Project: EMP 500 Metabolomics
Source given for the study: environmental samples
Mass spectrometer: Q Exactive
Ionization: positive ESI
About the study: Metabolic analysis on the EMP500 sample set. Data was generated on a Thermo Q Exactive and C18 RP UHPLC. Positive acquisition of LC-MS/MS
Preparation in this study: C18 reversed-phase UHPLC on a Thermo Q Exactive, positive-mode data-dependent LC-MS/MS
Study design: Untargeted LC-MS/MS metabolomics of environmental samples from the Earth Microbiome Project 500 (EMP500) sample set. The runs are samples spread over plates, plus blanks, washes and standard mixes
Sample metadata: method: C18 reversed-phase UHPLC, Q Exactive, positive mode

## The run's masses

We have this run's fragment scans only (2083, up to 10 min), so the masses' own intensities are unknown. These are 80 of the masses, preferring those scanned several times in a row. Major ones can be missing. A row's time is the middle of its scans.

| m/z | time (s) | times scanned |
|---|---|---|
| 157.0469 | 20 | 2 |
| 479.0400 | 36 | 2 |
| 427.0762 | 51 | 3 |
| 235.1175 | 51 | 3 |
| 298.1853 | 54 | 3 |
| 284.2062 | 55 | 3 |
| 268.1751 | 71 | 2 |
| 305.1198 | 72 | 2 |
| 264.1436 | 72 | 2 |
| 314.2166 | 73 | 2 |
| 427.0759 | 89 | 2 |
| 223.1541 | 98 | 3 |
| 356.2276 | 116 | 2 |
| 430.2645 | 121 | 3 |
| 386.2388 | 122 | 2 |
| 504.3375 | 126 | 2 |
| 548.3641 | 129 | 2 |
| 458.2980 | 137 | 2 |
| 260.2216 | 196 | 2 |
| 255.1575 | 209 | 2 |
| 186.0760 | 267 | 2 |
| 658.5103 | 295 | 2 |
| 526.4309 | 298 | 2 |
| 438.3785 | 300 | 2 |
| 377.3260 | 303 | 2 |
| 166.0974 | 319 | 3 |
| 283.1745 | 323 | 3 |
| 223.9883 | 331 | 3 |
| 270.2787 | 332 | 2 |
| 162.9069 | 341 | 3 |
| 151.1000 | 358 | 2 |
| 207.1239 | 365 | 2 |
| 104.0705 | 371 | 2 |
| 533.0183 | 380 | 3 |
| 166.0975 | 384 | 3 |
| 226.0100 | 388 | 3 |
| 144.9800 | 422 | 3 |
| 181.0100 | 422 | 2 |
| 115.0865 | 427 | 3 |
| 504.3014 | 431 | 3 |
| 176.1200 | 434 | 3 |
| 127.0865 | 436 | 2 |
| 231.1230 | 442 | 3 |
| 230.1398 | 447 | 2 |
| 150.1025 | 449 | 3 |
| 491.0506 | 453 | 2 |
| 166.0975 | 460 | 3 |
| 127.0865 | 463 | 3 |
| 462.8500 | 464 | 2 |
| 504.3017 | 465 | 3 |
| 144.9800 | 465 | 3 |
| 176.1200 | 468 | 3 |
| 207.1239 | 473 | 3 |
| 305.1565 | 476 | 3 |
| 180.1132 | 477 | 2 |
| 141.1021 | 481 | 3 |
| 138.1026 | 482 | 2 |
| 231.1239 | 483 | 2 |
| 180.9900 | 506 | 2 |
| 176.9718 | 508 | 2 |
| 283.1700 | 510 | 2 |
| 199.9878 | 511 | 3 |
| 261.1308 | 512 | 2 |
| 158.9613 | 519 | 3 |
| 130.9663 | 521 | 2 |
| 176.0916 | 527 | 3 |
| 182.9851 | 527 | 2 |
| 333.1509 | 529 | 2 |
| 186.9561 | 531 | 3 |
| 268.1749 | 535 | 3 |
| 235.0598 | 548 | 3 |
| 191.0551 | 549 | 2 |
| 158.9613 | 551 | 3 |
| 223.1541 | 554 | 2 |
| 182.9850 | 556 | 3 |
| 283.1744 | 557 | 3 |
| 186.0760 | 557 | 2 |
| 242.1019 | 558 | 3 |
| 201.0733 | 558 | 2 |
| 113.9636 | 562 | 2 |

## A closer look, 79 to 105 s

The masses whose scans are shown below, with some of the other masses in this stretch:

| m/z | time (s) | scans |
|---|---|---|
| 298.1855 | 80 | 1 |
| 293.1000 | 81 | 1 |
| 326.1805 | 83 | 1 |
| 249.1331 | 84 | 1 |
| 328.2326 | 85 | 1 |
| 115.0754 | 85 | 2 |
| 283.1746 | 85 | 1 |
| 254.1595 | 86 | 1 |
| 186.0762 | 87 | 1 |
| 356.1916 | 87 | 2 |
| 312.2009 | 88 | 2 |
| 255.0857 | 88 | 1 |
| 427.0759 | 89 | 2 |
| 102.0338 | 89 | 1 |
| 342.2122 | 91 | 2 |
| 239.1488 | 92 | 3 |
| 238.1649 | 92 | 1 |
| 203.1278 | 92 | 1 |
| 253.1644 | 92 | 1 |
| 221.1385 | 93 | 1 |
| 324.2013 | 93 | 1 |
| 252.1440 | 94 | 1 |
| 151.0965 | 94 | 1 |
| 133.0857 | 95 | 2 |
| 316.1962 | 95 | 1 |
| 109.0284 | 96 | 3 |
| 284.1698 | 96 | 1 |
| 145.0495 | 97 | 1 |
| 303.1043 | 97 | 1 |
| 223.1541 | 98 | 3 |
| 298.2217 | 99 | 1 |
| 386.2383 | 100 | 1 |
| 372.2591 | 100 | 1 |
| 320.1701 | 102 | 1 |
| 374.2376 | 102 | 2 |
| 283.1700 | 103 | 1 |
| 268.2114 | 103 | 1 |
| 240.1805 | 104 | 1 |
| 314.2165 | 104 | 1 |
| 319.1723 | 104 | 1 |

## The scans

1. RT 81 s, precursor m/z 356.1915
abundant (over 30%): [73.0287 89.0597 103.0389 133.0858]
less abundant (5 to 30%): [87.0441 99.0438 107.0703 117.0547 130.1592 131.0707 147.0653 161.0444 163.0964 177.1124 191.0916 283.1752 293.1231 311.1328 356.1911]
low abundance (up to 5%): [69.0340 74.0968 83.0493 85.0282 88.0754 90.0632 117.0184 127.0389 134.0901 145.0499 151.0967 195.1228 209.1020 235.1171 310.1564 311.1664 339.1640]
Ion formula probably C14H30NO9+. (p = 0.77).
Assigned peaks: 73.0287 C3H5O2+; 87.0441 C4H7O2+; 89.0597 C4H9O2+; 99.0438 C5H7O2+; 103.0389 C4H7O3+; 107.0703 C4H11O3+; 117.0547 C5H9O3+; 131.0707 C6H11O3+; 147.0653 C6H11O4+; 161.0444 C6H9O5+; 163.0964 C7H15O4+; 177.1124 C8H17O4+; 191.0916 C8H15O5+; 283.1752 C12H27O7+; 293.1231 C12H21O8+; 311.1328 C12H23O9+; 356.1911 C14H30NO9+ (precursor)

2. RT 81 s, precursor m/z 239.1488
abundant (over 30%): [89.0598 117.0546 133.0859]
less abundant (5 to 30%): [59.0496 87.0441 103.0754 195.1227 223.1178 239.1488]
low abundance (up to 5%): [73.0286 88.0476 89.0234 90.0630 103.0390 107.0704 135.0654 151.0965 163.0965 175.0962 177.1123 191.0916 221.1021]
C10H23O6+; most likely C10H22O6 as [M+H]+. No structure assigned. (p = 0.99). Likely class: Organooxygen compounds.
Assigned peaks: 59.0496 C3H7O+; 73.0286 C3H5O2+; 87.0441 C4H7O2+; 89.0234 C3H5O3+; 89.0598 C4H9O2+; 103.0754 C5H11O2+; 117.0546 C5H9O3+; 163.0965 C7H15O4+; 195.1227 C8H19O5+; 223.1178 C9H19O6+; 239.1488 C10H23O6+ (precursor)

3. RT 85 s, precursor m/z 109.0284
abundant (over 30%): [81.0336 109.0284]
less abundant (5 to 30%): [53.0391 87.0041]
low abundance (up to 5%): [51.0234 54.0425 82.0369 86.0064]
Composition C6H5O2+; not identified further. (p = 1.00).
Assigned peaks: 53.0391 C4H5+; 81.0336 C5H5O+; 109.0284 C6H5O2+ (precursor)
Possible structures (probability): 27% 1,4-benzoquinone, O=C1C=CC(=O)C=C1 as [M+H]+; 10% 5-Hydroxymethyl-2-furancarboxaldehyde, O=Cc1ccc(CO)o1 as [M+H-H2O]+; 6% 1,2-Benzoquinone, O=C1C=CC=CC1=O as [M+H]+; 57% not listed

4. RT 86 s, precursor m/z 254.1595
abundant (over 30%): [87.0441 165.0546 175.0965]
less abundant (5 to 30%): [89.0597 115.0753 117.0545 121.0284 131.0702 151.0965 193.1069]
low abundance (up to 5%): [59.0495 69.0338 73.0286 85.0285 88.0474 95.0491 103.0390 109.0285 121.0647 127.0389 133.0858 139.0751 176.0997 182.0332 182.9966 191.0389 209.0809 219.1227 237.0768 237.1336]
C10H24NO6+; most likely C10H20O6 as [M+NH4]+. No structure assigned. (p = 1.00).
Assigned peaks: 87.0441 C4H7O2+; 89.0597 C4H9O2+; 115.0753 C6H11O2+; 117.0545 C5H9O3+; 121.0284 C7H5O2+; 131.0702 C6H11O3+; 151.0965 C6H15O4+; 175.0965 C8H15O4+; 193.1069 C8H17O5+

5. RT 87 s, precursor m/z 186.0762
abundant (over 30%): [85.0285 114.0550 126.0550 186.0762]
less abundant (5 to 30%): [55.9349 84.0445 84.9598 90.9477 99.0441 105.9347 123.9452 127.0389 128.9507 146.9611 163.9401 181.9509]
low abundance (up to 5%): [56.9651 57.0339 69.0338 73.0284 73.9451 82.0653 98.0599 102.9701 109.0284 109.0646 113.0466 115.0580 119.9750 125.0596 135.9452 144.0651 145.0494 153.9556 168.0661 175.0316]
Composition C8H12NO4+; not identified further. (p = 0.99).
Assigned peaks: 57.0339 C3H5O+; 84.0445 C4H6NO+; 85.0285 C4H5O2+; 99.0441 C5H7O2+; 114.0550 C5H8NO2+; 126.0550 C6H8NO2+; 127.0389 C6H7O3+; 145.0494 C6H9O4+; 168.0661 C8H10NO3+; 186.0762 C8H12NO4+ (precursor)

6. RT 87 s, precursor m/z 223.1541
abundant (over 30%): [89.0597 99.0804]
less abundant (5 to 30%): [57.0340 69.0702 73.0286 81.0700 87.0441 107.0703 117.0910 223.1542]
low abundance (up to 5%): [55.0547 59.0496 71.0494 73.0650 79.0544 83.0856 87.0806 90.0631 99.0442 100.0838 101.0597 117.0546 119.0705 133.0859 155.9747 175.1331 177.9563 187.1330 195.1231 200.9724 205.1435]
C10H23O5+; most likely C10H22O5 as [M+H]+. No structure assigned. (p = 0.97). Likely class: Organooxygen compounds.
Assigned peaks: 57.0340 C3H5O+; 69.0702 C5H9+; 71.0494 C4H7O+; 73.0286 C3H5O2+; 81.0700 C6H9+; 87.0441 C4H7O2+; 89.0597 C4H9O2+; 99.0804 C6H11O+; 107.0703 C4H11O3+; 117.0910 C6H13O2+; 223.1542 C10H23O5+ (precursor)
Possible structures for C10H22O5 [M+H]+ (probability): 45% 2-ethyl-2-[2-(2-hydroxyethoxy)ethoxymethyl]propane-1,3-diol, CCC(CO)(CO)COCCOCCO; 55% not listed

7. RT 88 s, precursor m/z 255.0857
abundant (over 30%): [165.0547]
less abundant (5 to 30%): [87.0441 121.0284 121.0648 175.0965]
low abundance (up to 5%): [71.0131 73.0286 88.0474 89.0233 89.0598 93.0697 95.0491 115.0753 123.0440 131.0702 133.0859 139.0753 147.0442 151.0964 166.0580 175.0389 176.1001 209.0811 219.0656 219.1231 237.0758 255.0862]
C12H15O6+; most likely C12H14O6 as [M+H]+. No structure assigned. (p = 0.99).
Assigned peaks: 87.0441 C4H7O2+; 89.0598 C4H9O2+; 115.0753 C6H11O2+; 121.0284 C7H5O2+; 121.0648 C8H9O+; 165.0547 C9H9O3+; 255.0862 C12H15O6+ (precursor)

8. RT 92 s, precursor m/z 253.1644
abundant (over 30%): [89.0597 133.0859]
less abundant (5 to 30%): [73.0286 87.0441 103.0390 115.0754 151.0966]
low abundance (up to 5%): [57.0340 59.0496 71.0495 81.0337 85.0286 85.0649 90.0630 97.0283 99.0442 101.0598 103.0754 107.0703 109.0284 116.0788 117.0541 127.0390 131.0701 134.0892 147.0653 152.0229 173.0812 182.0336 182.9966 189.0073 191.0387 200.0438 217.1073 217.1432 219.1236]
C11H25O6+; most likely C11H24O6 as [M+H]+. No structure assigned. (p = 0.96). Likely class: Organooxygen compounds.
Assigned peaks: 73.0286 C3H5O2+; 87.0441 C4H7O2+; 89.0597 C4H9O2+; 101.0598 C5H9O2+; 103.0390 C4H7O3+; 107.0703 C4H11O3+; 115.0754 C6H11O2+; 151.0966 C6H15O4+
Possible structures for C11H24O6 [M+H]+ (probability): 6% OCCCOCCOCCOCCOCCO (in silico); 4% CC(O)COCCOCCOCCOCCO; 3% 2,5,8,11,14-Pentaoxahexadecan-16-ol, COCCOCCOCCOCCOCCO; 87% not listed

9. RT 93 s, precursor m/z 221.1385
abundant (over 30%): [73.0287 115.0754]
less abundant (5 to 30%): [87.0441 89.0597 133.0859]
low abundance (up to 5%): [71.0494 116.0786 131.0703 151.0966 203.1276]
Composition C10H21O5+; not identified further. (p = 1.00).
Assigned peaks: 71.0494 C4H7O+; 73.0287 C3H5O2+; 87.0441 C4H7O2+; 89.0597 C4H9O2+; 115.0754 C6H11O2+

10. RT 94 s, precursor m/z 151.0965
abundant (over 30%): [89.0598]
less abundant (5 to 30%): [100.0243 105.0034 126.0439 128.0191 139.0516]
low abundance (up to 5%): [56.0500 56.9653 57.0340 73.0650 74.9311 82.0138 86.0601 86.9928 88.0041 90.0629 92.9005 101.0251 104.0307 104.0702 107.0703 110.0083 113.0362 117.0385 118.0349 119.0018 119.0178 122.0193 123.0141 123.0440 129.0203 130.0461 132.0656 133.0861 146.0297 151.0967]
C6H15O4+; most likely C6H14O4 as [M+H]+. No structure assigned. (p = 0.93).
Assigned peaks: 89.0598 C4H9O2+; 151.0967 C6H15O4+ (precursor)
Possible structures for C6H14O4 [M+H]+ (probability): 54% Triethylene glycol, OCCOCCOCCO; 46% not listed

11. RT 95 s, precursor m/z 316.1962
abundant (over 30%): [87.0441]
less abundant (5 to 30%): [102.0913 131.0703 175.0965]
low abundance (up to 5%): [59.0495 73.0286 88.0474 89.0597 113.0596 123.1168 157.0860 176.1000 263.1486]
Ion formula probably C12H30NO8+. Another ion of the same compound would help confirm this. (p = 0.84).
Assigned peaks: 87.0441 C4H7O2+; 89.0597 C4H9O2+; 102.0913 C5H12NO+; 131.0703 C6H11O3+; 263.1486 C12H23O6+

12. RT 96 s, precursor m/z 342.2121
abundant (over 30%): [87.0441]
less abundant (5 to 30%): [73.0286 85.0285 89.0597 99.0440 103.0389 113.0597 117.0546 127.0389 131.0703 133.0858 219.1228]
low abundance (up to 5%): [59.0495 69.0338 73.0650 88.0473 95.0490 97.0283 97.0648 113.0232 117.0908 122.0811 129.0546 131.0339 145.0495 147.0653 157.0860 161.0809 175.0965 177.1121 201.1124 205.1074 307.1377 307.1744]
C14H32NO8+; most likely C14H28O8 as [M+NH4]+. No structure assigned. (p = 0.94).
Assigned peaks: 73.0286 C3H5O2+; 85.0285 C4H5O2+; 87.0441 C4H7O2+; 89.0597 C4H9O2+; 99.0440 C5H7O2+; 103.0389 C4H7O3+; 113.0232 C5H5O3+; 113.0597 C6H9O2+; 117.0546 C5H9O3+; 127.0389 C6H7O3+; 131.0703 C6H11O3+; 175.0965 C8H15O4+
Possible structures for C14H28O8 [M+NH4]+ (probability): 19% formylmethyl hexaethylene glycol, O=CCOCCOCCOCCOCCOCCOCCO; 4% O=C(O)CCCOCCOCCOCCOCCOCCO (in silico); 4% 1,4,7,10,13,16-hexaoxacycloicosane-18,19-diol, OC1COCCOCCOCCOCCOCCOCC1O; 73% not listed

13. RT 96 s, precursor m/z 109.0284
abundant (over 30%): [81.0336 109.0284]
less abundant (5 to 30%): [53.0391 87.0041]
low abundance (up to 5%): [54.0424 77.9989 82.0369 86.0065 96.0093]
Composition C6H5O2+; not identified further. (p = 1.00).
Assigned peaks: 53.0391 C4H5+; 81.0336 C5H5O+; 109.0284 C6H5O2+ (precursor)
Possible structures (probability): 27% 1,4-benzoquinone, O=C1C=CC(=O)C=C1 as [M+H]+; 10% 5-Hydroxymethyl-2-furancarboxaldehyde, O=Cc1ccc(CO)o1 as [M+H-H2O]+; 6% 1,2-Benzoquinone, O=C1C=CC=CC1=O as [M+H]+; 57% not listed

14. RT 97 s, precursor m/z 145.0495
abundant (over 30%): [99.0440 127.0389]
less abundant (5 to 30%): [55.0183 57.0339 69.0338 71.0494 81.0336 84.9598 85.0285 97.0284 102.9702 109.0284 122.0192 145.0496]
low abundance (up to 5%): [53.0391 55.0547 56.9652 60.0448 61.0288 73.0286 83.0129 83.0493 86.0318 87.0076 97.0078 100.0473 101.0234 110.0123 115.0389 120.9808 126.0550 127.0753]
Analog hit: Monomethyl glutaric acid | COC(=O)CCCC(=O)O | [M+H-H2O]+ | delta +15.9949 | +O. That gives C6H9O4+. Suggests an extra oxygen (hydroxylated or oxidized form). The formula is firmer than the structure.
Assigned peaks: 53.0391 C4H5+; 55.0183 C3H3O+; 55.0547 C4H7+; 57.0339 C3H5O+; 61.0288 C2H5O2+; 69.0338 C4H5O+; 71.0494 C4H7O+; 73.0286 C3H5O2+; 81.0336 C5H5O+; 83.0493 C5H7O+; 85.0285 C4H5O2+; 97.0284 C5H5O2+; 99.0440 C5H7O2+; 101.0234 C4H5O3+; 115.0389 C5H7O3+; 127.0389 C6H7O3+; 145.0496 C6H9O4+ (precursor)

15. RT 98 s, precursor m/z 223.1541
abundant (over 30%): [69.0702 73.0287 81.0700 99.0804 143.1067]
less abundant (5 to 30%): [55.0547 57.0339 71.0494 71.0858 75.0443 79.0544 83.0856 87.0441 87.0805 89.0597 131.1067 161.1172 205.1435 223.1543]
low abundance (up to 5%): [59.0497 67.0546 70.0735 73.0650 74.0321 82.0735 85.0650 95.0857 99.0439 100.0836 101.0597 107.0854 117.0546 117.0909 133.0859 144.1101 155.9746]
C10H23O5+; most likely C10H22O5 as [M+H]+. No structure assigned. (p = 0.99).
Assigned peaks: 55.0547 C4H7+; 57.0339 C3H5O+; 69.0702 C5H9+; 71.0494 C4H7O+; 71.0858 C5H11+; 73.0287 C3H5O2+; 73.0650 C4H9O+; 75.0443 C3H7O2+; 79.0544 C6H7+; 81.0700 C6H9+; 83.0856 C6H11+; 87.0441 C4H7O2+; 87.0805 C5H11O+; 89.0597 C4H9O2+; 99.0804 C6H11O+; 131.1067 C7H15O2+; 143.1067 C8H15O2+; 161.1172 C8H17O3+; 205.1435 C10H21O4+; 223.1543 C10H23O5+ (precursor)
Possible structures for C10H22O5 [M+H]+ (probability): 15% CC(C)C(O)(COCCO)COCCO; 13% CCC(CO)(COCCO)COCCO (in silico); 72% not listed

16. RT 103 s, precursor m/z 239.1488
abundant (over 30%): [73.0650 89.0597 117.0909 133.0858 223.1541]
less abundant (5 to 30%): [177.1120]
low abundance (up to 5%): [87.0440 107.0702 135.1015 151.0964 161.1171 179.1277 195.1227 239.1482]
C10H23O6+; most likely C10H22O6 as [M+H]+. No structure assigned. (p = 0.98). Likely class: Organooxygen compounds.
Assigned peaks: 73.0650 C4H9O+; 89.0597 C4H9O2+; 117.0909 C6H13O2+; 161.1171 C8H17O3+; 177.1120 C8H17O4+; 179.1277 C8H19O4+; 239.1482 C10H23O6+ (precursor)
Possible structures for C10H22O6 [M+H]+ (probability): 25% pentaethylene glycol, OCCOCCOCCOCCOCCO; 12% CCOCCOCCOCCOCCOO (in silico); 63% not listed

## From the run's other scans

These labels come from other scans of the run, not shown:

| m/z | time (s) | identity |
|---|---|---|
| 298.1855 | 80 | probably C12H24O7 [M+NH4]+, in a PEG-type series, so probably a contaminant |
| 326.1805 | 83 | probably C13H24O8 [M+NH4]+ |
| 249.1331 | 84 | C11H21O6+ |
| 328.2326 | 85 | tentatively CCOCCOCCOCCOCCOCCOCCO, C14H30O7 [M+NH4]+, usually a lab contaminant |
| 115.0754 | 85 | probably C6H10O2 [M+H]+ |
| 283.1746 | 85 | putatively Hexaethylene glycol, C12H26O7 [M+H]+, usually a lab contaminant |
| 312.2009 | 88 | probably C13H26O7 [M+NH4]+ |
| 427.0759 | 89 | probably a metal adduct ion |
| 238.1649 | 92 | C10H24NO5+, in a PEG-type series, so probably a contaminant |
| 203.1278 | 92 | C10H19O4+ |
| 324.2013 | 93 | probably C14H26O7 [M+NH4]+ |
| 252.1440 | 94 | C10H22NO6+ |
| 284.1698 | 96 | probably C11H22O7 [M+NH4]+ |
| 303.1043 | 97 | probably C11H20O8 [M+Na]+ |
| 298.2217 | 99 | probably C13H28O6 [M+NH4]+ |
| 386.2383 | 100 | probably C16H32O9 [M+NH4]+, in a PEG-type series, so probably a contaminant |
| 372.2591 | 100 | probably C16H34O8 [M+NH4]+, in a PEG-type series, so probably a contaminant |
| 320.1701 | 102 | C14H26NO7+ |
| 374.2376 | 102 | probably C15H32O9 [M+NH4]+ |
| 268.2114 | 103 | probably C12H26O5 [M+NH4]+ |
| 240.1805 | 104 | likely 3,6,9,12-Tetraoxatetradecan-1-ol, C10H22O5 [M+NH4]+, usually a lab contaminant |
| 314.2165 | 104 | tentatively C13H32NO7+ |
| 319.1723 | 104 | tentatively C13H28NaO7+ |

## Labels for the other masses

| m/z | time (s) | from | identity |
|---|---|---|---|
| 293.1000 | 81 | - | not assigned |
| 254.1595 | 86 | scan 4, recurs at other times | probably C10H20O6 [M+NH4]+ (perhaps background, or a peak's tail) |
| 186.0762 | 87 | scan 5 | C8H12NO4+ |
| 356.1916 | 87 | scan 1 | tentatively C14H30NO9+ |
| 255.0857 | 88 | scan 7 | probably C12H14O6 [M+H]+ |
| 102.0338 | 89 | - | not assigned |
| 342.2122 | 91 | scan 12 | probably C14H28O8 [M+NH4]+, in a PEG-type series, so probably a contaminant |
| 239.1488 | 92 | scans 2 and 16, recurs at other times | probably C10H22O6 [M+H]+ (perhaps background, or a peak's tail) |
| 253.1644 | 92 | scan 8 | probably C11H24O6 [M+H]+ |
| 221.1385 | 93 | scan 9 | C10H21O5+ |
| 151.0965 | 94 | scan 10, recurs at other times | probably C6H14O4 [M+H]+ (perhaps background, or a peak's tail) |
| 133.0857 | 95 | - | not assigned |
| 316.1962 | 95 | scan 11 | tentatively C12H30NO8+ |
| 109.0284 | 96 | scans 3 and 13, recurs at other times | C6H5O2+ (perhaps background, or a peak's tail) |
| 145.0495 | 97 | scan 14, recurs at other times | C6H9O4+ (perhaps background, or a peak's tail) |
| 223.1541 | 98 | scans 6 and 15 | probably C10H22O5 [M+H]+ |
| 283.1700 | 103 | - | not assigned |